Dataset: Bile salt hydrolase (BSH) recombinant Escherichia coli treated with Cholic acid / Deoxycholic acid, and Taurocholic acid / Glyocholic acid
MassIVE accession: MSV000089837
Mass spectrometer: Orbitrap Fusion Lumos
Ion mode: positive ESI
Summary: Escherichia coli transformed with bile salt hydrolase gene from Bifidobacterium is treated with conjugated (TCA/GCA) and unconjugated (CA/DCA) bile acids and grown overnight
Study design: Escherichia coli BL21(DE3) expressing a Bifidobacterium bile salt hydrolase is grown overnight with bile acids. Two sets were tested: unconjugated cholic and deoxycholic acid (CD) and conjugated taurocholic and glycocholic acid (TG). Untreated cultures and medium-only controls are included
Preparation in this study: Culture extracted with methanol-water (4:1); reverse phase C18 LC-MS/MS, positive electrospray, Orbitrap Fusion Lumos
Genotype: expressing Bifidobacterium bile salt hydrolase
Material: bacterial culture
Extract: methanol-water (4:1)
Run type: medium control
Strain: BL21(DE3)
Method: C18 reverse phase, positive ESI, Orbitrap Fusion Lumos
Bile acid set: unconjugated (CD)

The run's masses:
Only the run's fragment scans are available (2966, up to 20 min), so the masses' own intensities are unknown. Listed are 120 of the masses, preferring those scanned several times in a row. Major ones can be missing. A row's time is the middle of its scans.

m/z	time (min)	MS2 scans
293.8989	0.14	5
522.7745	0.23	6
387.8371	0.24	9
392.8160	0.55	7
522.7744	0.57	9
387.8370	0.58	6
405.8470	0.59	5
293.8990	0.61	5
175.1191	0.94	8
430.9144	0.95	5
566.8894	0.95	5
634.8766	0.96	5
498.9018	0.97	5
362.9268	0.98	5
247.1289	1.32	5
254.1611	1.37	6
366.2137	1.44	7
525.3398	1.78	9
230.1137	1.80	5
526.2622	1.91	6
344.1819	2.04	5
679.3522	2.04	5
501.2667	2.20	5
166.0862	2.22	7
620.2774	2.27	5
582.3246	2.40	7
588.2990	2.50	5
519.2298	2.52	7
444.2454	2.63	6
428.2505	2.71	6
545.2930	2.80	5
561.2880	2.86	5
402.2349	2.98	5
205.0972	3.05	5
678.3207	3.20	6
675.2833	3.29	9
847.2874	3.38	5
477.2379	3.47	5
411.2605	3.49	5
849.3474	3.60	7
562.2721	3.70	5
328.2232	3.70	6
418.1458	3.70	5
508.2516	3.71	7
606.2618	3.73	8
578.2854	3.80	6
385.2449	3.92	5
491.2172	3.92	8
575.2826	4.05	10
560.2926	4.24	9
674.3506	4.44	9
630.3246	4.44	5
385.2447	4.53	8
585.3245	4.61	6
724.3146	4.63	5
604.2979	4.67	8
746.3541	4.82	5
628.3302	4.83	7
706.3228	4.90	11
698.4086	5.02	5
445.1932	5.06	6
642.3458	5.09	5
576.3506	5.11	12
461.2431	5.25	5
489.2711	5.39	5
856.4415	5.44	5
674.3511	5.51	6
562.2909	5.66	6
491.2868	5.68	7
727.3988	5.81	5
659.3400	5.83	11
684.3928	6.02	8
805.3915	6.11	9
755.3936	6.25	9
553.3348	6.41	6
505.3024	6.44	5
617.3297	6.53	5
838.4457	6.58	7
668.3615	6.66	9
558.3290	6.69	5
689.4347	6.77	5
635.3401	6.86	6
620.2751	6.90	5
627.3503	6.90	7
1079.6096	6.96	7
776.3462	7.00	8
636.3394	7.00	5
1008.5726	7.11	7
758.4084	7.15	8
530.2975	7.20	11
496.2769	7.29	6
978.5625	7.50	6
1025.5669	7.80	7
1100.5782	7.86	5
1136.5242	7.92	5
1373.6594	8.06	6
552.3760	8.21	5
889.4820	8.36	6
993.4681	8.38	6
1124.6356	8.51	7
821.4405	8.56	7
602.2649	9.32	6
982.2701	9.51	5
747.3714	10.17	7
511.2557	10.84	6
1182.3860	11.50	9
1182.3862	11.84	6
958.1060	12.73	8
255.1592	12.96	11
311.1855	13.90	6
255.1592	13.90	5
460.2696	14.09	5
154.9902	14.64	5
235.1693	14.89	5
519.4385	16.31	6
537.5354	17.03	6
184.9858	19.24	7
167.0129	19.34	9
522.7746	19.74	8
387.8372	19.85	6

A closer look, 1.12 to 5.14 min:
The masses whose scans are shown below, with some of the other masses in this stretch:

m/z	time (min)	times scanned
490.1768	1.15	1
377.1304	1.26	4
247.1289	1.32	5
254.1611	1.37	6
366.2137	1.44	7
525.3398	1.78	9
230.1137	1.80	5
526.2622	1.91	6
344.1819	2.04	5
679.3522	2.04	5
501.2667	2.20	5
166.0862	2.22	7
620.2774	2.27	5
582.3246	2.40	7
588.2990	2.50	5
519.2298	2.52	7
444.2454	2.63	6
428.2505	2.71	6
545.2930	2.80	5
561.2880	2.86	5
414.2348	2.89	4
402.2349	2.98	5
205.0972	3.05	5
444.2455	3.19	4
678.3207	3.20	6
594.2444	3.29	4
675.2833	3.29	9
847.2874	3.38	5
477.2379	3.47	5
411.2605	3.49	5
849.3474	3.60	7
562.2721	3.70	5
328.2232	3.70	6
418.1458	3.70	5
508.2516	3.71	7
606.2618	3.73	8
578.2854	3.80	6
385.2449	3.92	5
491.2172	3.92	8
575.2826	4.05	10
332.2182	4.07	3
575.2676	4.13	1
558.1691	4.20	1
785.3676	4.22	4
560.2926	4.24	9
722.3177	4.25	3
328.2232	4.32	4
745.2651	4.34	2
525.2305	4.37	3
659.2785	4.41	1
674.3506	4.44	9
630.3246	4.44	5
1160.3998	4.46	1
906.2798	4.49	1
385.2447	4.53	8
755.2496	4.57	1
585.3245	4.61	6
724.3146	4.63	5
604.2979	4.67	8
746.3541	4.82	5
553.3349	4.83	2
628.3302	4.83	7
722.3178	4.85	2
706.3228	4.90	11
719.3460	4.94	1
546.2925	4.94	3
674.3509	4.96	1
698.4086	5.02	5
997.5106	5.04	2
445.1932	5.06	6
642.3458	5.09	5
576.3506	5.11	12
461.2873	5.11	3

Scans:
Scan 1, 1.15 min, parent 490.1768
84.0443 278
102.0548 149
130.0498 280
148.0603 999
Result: Reads as magnesium adduct ion (MgC17H30N4O11+). (p = 0.56)

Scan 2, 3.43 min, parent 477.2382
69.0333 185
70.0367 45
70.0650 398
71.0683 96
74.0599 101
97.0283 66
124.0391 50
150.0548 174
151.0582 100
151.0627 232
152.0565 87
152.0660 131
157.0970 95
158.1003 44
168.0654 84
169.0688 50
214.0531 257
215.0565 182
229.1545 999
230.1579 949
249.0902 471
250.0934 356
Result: Ion formula C20H37N4O7S+; adduct and structure open. This scan alone may not settle the call. (p = 0.93).
Peaks: 69.0333 C4H5O+; 70.0650 C4H8N+; 74.0599 C3H8NO+; 97.0283 C5H5O2+; 124.0391 C6H6NO2+; 150.0548 C8H8NO2+; 151.0582 C9H11S+; 151.0627 C8H9NO2+•; 152.0660 C3H10N3O4+; 157.0970 C7H13N2O2+; 168.0654 C8H10NO3+; 169.0688 C9H13OS+; 214.0531 C9H12NO3S+; 215.0565 C10H7N4O2+; 229.1545 C11H21N2O3+; 230.1579 C12H24NOS+

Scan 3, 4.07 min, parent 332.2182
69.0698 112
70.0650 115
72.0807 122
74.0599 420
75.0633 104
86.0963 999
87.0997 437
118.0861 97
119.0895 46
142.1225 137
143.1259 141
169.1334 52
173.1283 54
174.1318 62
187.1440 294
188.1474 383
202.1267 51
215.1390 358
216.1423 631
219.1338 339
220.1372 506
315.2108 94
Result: [M+H]+ of C15H29N3O5; a weak lead is Ile-Thr-Val, CCC(C)C(N)C(=O)NC(C(=O)NC(C(=O)O)C(C)C)C(C)O or something close to it. (p = 0.51).
Peaks: 69.0698 C5H9+; 70.0650 C4H8N+; 72.0807 C4H10N+; 74.0599 C3H8NO+; 86.0963 C5H12N+; 118.0861 C5H12NO2+; 142.1225 C8H16NO+; 169.1334 C9H17N2O+; 173.1283 C8H17N2O2+; 187.1440 C9H19N2O2+; 215.1390 C10H19N2O3+; 219.1338 C9H19N2O4+
Candidates for C15H29N3O5 [M+H]+, with the chance of each: 25% Ile-Thr-Val, CCC(C)C(N)C(=O)NC(C(=O)NC(C(=O)O)C(C)C)C(C)O; 75% none of these

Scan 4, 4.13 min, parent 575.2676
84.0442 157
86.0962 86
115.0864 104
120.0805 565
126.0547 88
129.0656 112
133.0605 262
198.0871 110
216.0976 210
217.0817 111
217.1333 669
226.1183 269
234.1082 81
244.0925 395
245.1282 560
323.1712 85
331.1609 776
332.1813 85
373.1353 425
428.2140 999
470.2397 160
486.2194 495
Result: Candidate ion formulas, none certain: C23H39N6O11+ 0.17. Fragments with one fitting formula: 129.0656 C5H9N2O2+, 126.0547 C6H8NO2+, 120.0805 C8H10N+, 115.0864 C5H11N2O+, 86.0962 C5H12N+, 84.0442 C4H6NO+. Possible markers: 120.0805 (phenylalanine immonium), 84.0442 (glutamate or glutamine fragment).

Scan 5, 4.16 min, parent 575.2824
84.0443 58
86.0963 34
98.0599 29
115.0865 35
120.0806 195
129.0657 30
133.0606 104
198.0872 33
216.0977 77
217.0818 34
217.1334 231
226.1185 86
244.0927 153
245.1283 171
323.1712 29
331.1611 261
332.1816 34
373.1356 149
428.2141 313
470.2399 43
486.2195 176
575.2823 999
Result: [M+H]+ of C27H38N6O8; probably NC(=O)CCC(NC(=O)C1CCCN1C(=O)C1CCCN1C(=O)C(N)Cc1ccccc1)C(=O)NC(CO)C(=O)O or a near isomer. (p = 0.78).
Peaks: 84.0443 C4H6NO+; 86.0963 C5H12N+; 98.0599 C5H8NO+; 115.0865 C5H11N2O+; 120.0806 C8H10N+; 129.0657 C5H9N2O2+; 133.0606 C4H9N2O3+; 198.0872 C8H12N3O3+; 216.0977 C8H14N3O4+; 217.0818 C8H13N2O5+; 217.1334 C13H17N2O+; 226.1185 C10H16N3O3+; 244.0927 C9H14N3O5+; 245.1283 C14H17N2O2+; 323.1712 C15H23N4O4+; 331.1611 C13H23N4O6+; 332.1816 C14H26N3O6+; 373.1356 C14H21N4O8+; 428.2141 C18H30N5O7+; 470.2399 C24H32N5O5+; 575.2823 precursor

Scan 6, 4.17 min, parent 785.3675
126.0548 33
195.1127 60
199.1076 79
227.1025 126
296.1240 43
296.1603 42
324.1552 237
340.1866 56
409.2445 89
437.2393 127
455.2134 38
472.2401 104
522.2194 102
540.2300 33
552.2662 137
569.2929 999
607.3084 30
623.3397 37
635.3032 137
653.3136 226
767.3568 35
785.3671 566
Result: Ion C33H53N8O14+, likely [M+H]+ of C33H52N8O14; structure open. (p = 0.80).
Peaks: 195.1127 C10H15N2O2+; 199.1076 C9H15N2O3+; 227.1025 C10H15N2O4+; 296.1240 C13H18N3O5+; 296.1603 C14H22N3O4+; 324.1552 C15H22N3O5+; 340.1866 C16H26N3O5+; 472.2401 C20H34N5O8+; 522.2194 C23H32N5O9+; 552.2662 C25H38N5O9+; 569.2929 C25H41N6O9+; 653.3136 C29H45N6O11+; 785.3671 precursor

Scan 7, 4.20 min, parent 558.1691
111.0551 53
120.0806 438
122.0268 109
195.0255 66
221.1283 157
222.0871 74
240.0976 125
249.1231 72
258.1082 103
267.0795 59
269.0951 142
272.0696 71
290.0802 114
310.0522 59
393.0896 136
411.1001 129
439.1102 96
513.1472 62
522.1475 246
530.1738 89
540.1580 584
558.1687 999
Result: Ion C22H32N5O8S2+, likely [M+H]+ of C22H31N5O8S2; structure open. (p = 0.83).
Peaks: 111.0551 C5H7N2O+; 120.0806 C8H10N+; 122.0268 C3H8NO2S+; 221.1283 C12H17N2O2+; 222.0871 C10H12N3O3+; 240.0976 C10H14N3O4+; 249.1231 C13H17N2O3+; 310.0522 C9H16N3O5S2+; 439.1102 C18H23N4O5S2+; 513.1472 C21H29N4O7S2+; 522.1475 C22H28N5O6S2+; 530.1738 C21H32N5O7S2+; 540.1580 C22H30N5O7S2+; 558.1687 precursor

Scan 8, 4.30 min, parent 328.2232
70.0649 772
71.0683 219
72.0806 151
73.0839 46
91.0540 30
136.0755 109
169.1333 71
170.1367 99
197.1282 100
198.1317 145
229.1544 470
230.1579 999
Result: Ion formula C16H30N3O4+; adduct and structure open. (p = 1.00).
Peaks: 70.0649 C4H8N+; 72.0806 C4H10N+; 136.0755 C8H10NO+; 169.1333 C9H17N2O+; 197.1282 C10H17N2O2+; 229.1544 C11H21N2O3+

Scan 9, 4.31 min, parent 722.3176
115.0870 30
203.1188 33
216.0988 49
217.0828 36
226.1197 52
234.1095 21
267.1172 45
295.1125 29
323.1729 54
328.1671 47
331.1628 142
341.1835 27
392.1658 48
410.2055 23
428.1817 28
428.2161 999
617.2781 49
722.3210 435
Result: Ion formula probably C32H48N7O10S+. (p = 0.67).
Peaks: 216.0988 C9H10N7+; 722.3210 precursor
Candidates for C32H47N7O10S [M+H]+, with the chance of each: 10% CS(=O)CCC(N)C(=O)NC(Cc1ccccc1)C(=O)N1CCCC1C(=O)N1CCCC1C(=O)NC(CCC(N)=O)C(=O)NC(CO)C(=O)O (in silico); 90% none of these

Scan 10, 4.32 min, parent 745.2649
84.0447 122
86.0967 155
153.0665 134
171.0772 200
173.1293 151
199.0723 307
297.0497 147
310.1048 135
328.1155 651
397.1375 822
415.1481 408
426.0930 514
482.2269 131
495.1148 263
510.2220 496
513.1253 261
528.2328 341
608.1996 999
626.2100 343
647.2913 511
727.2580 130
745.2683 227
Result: Fragments with one fitting formula: 86.0967 C5H12N+, 84.0447 C4H6NO+. Possible markers: 86.0967 (leucine or isoleucine immonium).

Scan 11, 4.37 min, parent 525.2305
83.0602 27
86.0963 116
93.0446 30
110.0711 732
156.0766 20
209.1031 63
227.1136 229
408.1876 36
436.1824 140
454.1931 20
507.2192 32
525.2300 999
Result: Ion C22H33N6O9+, likely [M+H]+ of C22H32N6O9; structure open. (p = 0.76).
Peaks: 86.0963 C5H12N+; 93.0446 C5H5N2+; 110.0711 C5H8N3+; 209.1031 C9H13N4O2+; 227.1136 C9H15N4O3+; 408.1876 C18H26N5O6+; 436.1824 C19H26N5O7+; 507.2192 C22H31N6O8+; 525.2300 precursor

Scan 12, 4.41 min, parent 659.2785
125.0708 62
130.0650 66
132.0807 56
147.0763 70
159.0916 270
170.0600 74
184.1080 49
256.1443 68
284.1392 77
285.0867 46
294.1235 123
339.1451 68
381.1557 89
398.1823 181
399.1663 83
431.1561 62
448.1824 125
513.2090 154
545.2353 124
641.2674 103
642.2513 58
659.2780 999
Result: [M+H]+ of C29H38N8O10; probably NC(=O)CCC(NC(=O)C(CC(=O)O)NC(=O)C(Cc1c[nH]c2ccccc12)NC(=O)C1CCCN1C(=O)C(N)CC(N)=O)C(=O)O or a near isomer. (p = 0.72). Class: Polypeptides.
Peaks: 125.0708 C6H9N2O+; 130.0650 C9H8N+; 132.0807 C9H10N+; 147.0763 C5H11N2O3+; 159.0916 C10H11N2+; 170.0600 C11H8NO+; 184.1080 C8H14N3O2+; 256.1443 C15H18N3O+; 284.1392 C16H18N3O2+; 285.0867 C15H13N2O4+; 294.1235 C17H16N3O2+; 339.1451 C18H19N4O3+; 381.1557 C20H21N4O4+; 398.1823 C20H24N5O4+; 399.1663 C20H23N4O5+; 431.1561 C20H23N4O7+; 448.1824 C20H26N5O7+; 513.2090 C24H29N6O7+; 545.2353 C25H33N6O8+; 641.2674 C29H37N8O9+; 642.2513 C29H36N7O10+; 659.2780 precursor

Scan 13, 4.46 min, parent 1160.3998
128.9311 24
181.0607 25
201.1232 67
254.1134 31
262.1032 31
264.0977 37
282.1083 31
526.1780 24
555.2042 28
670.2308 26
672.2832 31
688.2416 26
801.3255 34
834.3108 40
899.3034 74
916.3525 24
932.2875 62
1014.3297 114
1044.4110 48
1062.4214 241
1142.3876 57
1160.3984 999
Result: Precursor loses H2O to 1142.3876, H3PO4 to 1062.4214.

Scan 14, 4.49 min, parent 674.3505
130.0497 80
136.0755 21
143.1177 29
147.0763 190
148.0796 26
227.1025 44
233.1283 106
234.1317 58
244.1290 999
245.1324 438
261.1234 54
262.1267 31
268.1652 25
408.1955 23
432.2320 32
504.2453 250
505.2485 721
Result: [M+H]+ of C32H47N7O9; a weak lead is CC(N)C(=O)NC(C(=O)N1CCCC1C(=O)NC(Cc1ccc(O)cc1)C(=O)N1CCCC1C(=O)NC(CCC(N)=O)C(=O)O)C(C)C or something close to it. (p = 0.51).
Peaks: 130.0497 C5H8NO3+; 147.0763 C5H11N2O3+; 227.1025 C10H15N2O4+; 233.1283 C13H17N2O2+; 244.1290 C10H18N3O4+; 261.1234 C14H17N2O3+; 504.2453 C24H34N5O7+; 505.2485 C19H35N7O9+•
Candidates for C32H47N7O9 [M+H]+, with the chance of each: 35% CC(N)C(=O)NC(C(=O)N1CCCC1C(=O)NC(Cc1ccc(O)cc1)C(=O)N1CCCC1C(=O)NC(CCC(N)=O)C(=O)O)C(C)C; 65% none of these

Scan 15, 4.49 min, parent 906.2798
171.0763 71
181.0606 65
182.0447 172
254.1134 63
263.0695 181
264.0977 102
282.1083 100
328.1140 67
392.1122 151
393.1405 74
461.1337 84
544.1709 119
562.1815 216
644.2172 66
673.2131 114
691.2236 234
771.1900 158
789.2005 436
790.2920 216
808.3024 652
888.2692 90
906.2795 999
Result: Precursor loses H2O to 888.2692, H3PO4 to 808.3024. Fragments with one fitting formula: 171.0763 C7H11N2O3+.

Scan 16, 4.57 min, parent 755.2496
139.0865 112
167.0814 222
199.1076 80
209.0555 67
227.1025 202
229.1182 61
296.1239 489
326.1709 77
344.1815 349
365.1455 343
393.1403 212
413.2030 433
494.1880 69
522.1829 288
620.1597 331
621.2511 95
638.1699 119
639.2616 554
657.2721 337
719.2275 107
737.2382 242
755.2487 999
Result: Candidate ion formulas, none certain: C27H44N6O17P+ 0.15. Precursor loses H2O to 737.2382, 2 H2O to 719.2275, H3PO4 to 657.2721. Fragments with one fitting formula: 167.0814 C8H11N2O2+, 139.0865 C7H11N2O+.

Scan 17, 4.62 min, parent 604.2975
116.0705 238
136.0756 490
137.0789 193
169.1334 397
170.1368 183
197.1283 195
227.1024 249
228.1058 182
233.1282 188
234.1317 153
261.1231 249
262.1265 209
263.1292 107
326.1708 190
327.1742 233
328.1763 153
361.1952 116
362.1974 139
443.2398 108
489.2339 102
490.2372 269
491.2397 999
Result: [M+H]+ of C29H41N5O9; probably beta-casochemotide-1, CC(C)C(NC(=O)C1CCCN1C(=O)C(N)Cc1ccc(O)cc1)C(=O)NC(CCC(=O)O)C(=O)N1CCCC1C(=O)O or a near isomer. (p = 0.72). Class: Polypeptides.
Peaks: 116.0705 C5H10NO2+; 136.0756 C8H10NO+; 169.1334 C9H17N2O+; 197.1283 C10H17N2O2+; 227.1024 C10H15N2O4+; 233.1282 C13H17N2O2+; 261.1231 C14H17N2O3+; 263.1292 C16H15N4+; 326.1708 C15H24N3O5+; 327.1742 C24H23O+; 328.1763 C17H22N5O2+; 362.1974 C21H24N5O+; 443.2398 C24H33N3O5+•; 489.2339 C24H33N4O7+; 491.2397 C25H35N2O8+

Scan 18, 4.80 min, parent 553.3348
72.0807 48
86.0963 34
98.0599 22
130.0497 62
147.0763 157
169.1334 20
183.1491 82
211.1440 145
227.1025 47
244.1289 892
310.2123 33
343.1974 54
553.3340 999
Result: [M+H]+ of C26H44N6O7; a weak lead is CC(C)CC(N)C(=O)N1CCCC1C(=O)NC(C(=O)N1CCCC1C(=O)NC(CCC(N)=O)C(=O)O)C(C)C or something close to it. (p = 0.53).
Peaks: 72.0807 C4H10N+; 130.0497 C5H8NO3+; 147.0763 C5H11N2O3+; 183.1491 C10H19N2O+; 211.1440 C11H19N2O2+; 227.1025 C10H15N2O4+; 244.1289 C10H18N3O4+; 343.1974 C15H27N4O5+; 553.3340 precursor

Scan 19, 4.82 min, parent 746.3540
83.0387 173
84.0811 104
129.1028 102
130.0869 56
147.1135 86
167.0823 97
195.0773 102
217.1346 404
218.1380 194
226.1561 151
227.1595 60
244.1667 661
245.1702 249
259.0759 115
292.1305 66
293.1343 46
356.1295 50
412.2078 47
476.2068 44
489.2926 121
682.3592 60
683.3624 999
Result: Ion C35H52N7O9S+, likely [M+H]+ of C35H51N7O9S; structure open. (p = 0.83).
Peaks: 84.0811 C5H10N+; 129.1028 C6H13N2O+; 130.0869 C6H12NO2+; 147.1135 C6H15N2O2+; 167.0823 C8H11N2O2+; 292.1305 C15H14N7+; 293.1343 C11H21N2O7+; 683.3624 C34H49N7O8+•
Candidates for C35H51N7O9S [M+H]+, with the chance of each: 18% CS(=O)CCC(NC(=O)C1CCC(=O)N1)C(=O)N1CCCC1C(=O)NC(Cc1ccccc1)C(=O)N1CCCC1C(=O)NC(CCCCN)C(=O)O (in silico); 82% none of these

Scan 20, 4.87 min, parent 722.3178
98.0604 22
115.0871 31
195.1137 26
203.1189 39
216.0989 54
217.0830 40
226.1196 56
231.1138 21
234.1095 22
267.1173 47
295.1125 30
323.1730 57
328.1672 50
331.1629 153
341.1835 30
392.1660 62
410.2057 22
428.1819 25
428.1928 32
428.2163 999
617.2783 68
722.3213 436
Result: Ion formula probably C32H48N7O10S+. (p = 0.67).
Peaks: 216.0989 C9H10N7+; 392.1660 C15H26N3O9+; 722.3213 precursor
Candidates for C32H47N7O10S [M+H]+, with the chance of each: 10% CS(=O)CCC(N)C(=O)NC(Cc1ccccc1)C(=O)N1CCCC1C(=O)N1CCCC1C(=O)NC(CCC(N)=O)C(=O)NC(CO)C(=O)O (in silico); 90% none of these

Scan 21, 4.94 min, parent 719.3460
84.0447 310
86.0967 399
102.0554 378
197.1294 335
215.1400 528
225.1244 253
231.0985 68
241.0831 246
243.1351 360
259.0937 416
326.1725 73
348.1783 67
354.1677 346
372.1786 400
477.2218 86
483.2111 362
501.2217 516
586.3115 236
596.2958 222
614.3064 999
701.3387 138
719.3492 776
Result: Ion C30H51N6O14+, likely [M+H]+ of C30H50N6O14; structure open.

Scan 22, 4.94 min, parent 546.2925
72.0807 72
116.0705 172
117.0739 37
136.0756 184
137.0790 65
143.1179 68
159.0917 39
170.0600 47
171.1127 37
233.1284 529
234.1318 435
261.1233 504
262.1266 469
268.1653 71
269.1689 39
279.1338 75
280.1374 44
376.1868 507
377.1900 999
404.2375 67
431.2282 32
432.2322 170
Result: [M+H]+ of C27H39N5O7; a weak lead is CC(N)C(=O)NC(C(=O)N1CCCC1C(=O)NC(Cc1ccc(O)cc1)C(=O)N1CCCC1C(=O)O)C(C)C or something close to it. (p = 0.52).
Peaks: 72.0807 C4H10N+; 116.0705 C5H10NO2+; 136.0756 C8H10NO+; 143.1179 C7H15N2O+; 170.0600 C11H8NO+; 233.1284 C13H17N2O2+; 261.1233 C14H17N2O3+; 268.1653 C13H22N3O3+; 279.1338 C14H19N2O4+; 376.1868 C19H26N3O5+; 377.1900 C14H27N5O7+•
Candidates for C27H39N5O7 [M+H]+, with the chance of each: 10% CC(N)C(=O)NC(C(=O)N1CCCC1C(=O)NC(Cc1ccc(O)cc1)C(=O)N1CCCC1C(=O)O)C(C)C; 90% none of these

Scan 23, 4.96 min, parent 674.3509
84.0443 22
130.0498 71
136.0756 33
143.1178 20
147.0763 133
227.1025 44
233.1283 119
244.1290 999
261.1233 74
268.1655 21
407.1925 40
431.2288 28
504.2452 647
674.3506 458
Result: [M+H]+ of C32H47N7O9; a weak lead is CC(N)C(=O)NC(C(=O)N1CCCC1C(=O)NC(Cc1ccc(O)cc1)C(=O)N1CCCC1C(=O)NC(CCC(N)=O)C(=O)O)C(C)C or something close to it. (p = 0.52).
Peaks: 130.0498 C5H8NO3+; 147.0763 C5H11N2O3+; 227.1025 C10H15N2O4+; 233.1283 C13H17N2O2+; 244.1290 C10H18N3O4+; 261.1233 C14H17N2O3+; 407.1925 C19H27N4O6+; 504.2452 C24H34N5O7+; 674.3506 precursor

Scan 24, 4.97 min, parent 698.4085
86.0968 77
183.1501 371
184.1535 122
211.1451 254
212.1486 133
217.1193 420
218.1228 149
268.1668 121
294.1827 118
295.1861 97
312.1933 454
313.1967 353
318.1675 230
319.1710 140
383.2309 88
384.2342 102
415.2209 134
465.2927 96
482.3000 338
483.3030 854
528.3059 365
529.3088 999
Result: Ion C32H56N7O10+, likely [M+H]+ of C32H55N7O10; structure open. This scan alone may not settle the call. (p = 0.92).
Peaks: 86.0968 C5H12N+; 217.1193 C10H13N6+; 268.1668 C15H24O4+•; 295.1861 C12H27N2O6+; 312.1933 C16H22N7+; 313.1967 C12H29N2O7+; 318.1675 C14H20N7O2+; 415.2209 C21H29N5O4+•; 528.3059 C29H42N3O6+; 529.3088 C24H43N5O8+•

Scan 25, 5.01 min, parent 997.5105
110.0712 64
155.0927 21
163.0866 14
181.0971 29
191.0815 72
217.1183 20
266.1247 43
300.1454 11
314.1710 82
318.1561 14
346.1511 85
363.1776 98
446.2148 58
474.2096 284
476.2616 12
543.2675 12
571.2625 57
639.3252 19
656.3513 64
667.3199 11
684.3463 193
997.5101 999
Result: Ion C46H69N12O13+, likely [M+H]+ of C46H68N12O13; structure open. (p = 0.71).
Peaks: 110.0712 C5H8N3+; 155.0927 C6H11N4O+; 163.0866 C9H11N2O+; 181.0971 C9H13N2O2+; 191.0815 C10H11N2O2+; 217.1183 C9H17N2O4+; 266.1247 C11H16N5O3+; 300.1454 C15H18N5O2+; 314.1710 C14H24N3O5+; 318.1561 C15H20N5O3+; 446.2148 C20H28N7O5+; 474.2096 C21H28N7O6+; 476.2616 C22H34N7O5+; 997.5101 precursor
Candidates for C46H68N12O13 [M+H]+, with the chance of each: 8% CC(C)CC(NC(=O)C1CCCN1C(=O)C(CCC(N)=O)NC(=O)C(Cc1cnc[nH]1)NC(=O)C1CCCN1C(=O)C1CCC(=O)N1)C(=O)N1CCCC1C(=O)N1CCCC1C(=O)NC(C(=O)O)C(C)O (in silico); 3% CCC(C)C(NC(=O)C1CCCN1C(=O)C(CCC(N)=O)NC(=O)C(Cc1cnc[nH]1)NC(=O)C1CCCN1C(=O)C1CCC(=O)N1)C(=O)N1CCCC1C(=O)N1CCCC1C(=O)NC(C(=O)O)C(C)O (in silico); 89% none of these

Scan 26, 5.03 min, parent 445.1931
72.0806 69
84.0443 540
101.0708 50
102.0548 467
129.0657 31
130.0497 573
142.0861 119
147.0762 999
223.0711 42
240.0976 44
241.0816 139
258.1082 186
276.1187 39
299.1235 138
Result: Reads as magnesium adduct ion (MgC16H36NO9Cl+). (p = 0.55)

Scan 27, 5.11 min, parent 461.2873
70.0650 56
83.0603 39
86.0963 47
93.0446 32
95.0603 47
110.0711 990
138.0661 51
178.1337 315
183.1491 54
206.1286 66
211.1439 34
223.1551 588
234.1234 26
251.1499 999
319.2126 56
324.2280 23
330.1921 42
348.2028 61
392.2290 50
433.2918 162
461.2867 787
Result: Candidate ion formulas, none certain: C23H37N6O4+ 0.29. Precursor loses CO to 433.2918. Fragments with one fitting formula: 138.0661 C6H8N3O+, 110.0711 C5H8N3+, 70.0650 C4H8N+. Possible markers: 110.0711 (histidine immonium).

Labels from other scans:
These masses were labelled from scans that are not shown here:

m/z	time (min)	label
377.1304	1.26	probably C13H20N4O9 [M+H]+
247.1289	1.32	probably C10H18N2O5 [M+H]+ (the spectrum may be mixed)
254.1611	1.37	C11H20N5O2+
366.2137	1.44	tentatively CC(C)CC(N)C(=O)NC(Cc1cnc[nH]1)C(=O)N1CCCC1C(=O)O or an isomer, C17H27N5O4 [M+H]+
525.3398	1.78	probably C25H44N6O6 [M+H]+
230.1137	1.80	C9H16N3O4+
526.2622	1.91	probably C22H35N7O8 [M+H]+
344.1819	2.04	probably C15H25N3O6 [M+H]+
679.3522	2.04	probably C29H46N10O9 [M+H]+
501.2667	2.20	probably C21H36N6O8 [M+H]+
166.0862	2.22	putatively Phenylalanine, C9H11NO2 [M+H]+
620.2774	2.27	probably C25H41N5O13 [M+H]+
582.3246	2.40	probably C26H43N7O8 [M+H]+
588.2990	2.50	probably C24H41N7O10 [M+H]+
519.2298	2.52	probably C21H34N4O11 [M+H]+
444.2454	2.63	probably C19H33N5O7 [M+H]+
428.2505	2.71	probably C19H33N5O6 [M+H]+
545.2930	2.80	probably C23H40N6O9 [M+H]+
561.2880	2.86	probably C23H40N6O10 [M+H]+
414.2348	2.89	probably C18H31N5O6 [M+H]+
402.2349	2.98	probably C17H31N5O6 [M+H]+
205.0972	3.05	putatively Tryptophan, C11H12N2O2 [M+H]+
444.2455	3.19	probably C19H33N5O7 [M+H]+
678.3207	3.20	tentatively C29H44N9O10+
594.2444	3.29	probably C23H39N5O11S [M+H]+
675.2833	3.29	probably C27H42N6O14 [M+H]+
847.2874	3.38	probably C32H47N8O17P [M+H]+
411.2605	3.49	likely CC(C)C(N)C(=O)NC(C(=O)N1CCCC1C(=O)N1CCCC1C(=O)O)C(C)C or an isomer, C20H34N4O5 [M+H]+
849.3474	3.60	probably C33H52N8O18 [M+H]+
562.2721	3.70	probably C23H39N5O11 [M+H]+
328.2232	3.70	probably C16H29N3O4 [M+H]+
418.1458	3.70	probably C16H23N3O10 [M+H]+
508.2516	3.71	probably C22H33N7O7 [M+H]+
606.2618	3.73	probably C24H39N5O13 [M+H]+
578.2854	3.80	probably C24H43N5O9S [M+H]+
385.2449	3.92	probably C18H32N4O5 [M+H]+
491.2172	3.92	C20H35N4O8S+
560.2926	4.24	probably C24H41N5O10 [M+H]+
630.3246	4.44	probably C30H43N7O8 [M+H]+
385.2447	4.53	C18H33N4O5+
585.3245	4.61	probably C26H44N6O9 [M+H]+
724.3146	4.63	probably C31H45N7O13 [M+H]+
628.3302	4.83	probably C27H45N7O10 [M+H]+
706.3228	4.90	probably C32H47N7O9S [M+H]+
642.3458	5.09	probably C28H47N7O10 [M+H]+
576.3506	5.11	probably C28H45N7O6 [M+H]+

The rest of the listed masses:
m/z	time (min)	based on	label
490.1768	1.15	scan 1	probably a magnesium adduct ion
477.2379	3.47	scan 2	probably C20H37N4O7S+
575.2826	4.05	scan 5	likely NC(=O)CCC(NC(=O)C1CCCN1C(=O)C1CCCN1C(=O)C(N)Cc1ccccc1)C(=O)NC(CO)C(=O)O or an isomer, C27H38N6O8 [M+H]+
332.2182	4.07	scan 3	tentatively Ile-Thr-Val or an isomer, C15H29N3O5 [M+H]+
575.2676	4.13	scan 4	unlabelled
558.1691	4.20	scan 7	probably C22H31N5O8S2 [M+H]+
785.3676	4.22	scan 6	probably C33H52N8O14 [M+H]+
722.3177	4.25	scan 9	tentatively C32H48N7O10S+
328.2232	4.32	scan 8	C16H30N3O4+
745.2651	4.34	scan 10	unlabelled
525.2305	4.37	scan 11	probably C22H32N6O9 [M+H]+
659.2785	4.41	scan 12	likely NC(=O)CCC(NC(=O)C(CC(=O)O)NC(=O)C(Cc1c[nH]c2ccccc12)NC(=O)C1CCCN1C(=O)C(N)CC(N)=O)C(=O)O or an isomer, C29H38N8O10 [M+H]+
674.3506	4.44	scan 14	tentatively CC(N)C(=O)NC(C(=O)N1CCCC1C(=O)NC(Cc1ccc(O)cc1)C(=O)N1CCCC1C(=O)NC(CCC(N)=O)C(=O)O)C(C)C or an isomer, C32H47N7O9 [M+H]+
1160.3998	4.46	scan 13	unlabelled
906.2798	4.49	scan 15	unlabelled
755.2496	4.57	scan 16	unlabelled
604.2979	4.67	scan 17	likely beta-casochemotide-1 or an isomer, C29H41N5O9 [M+H]+
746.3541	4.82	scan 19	probably C35H51N7O9S [M+H]+
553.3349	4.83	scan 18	tentatively CC(C)CC(N)C(=O)N1CCCC1C(=O)NC(C(=O)N1CCCC1C(=O)NC(CCC(N)=O)C(=O)O)C(C)C or an isomer, C26H44N6O7 [M+H]+
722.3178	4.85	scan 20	tentatively C32H48N7O10S+
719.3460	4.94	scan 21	probably C30H50N6O14 [M+H]+
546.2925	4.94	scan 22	tentatively CC(N)C(=O)NC(C(=O)N1CCCC1C(=O)NC(Cc1ccc(O)cc1)C(=O)N1CCCC1C(=O)O)C(C)C or an isomer, C27H39N5O7 [M+H]+
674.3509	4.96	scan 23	tentatively CC(N)C(=O)NC(C(=O)N1CCCC1C(=O)NC(Cc1ccc(O)cc1)C(=O)N1CCCC1C(=O)NC(CCC(N)=O)C(=O)O)C(C)C or an isomer, C32H47N7O9 [M+H]+
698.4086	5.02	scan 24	probably C32H55N7O10 [M+H]+
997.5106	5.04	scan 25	probably C46H68N12O13 [M+H]+
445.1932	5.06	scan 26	probably a magnesium adduct ion
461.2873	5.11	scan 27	unlabelled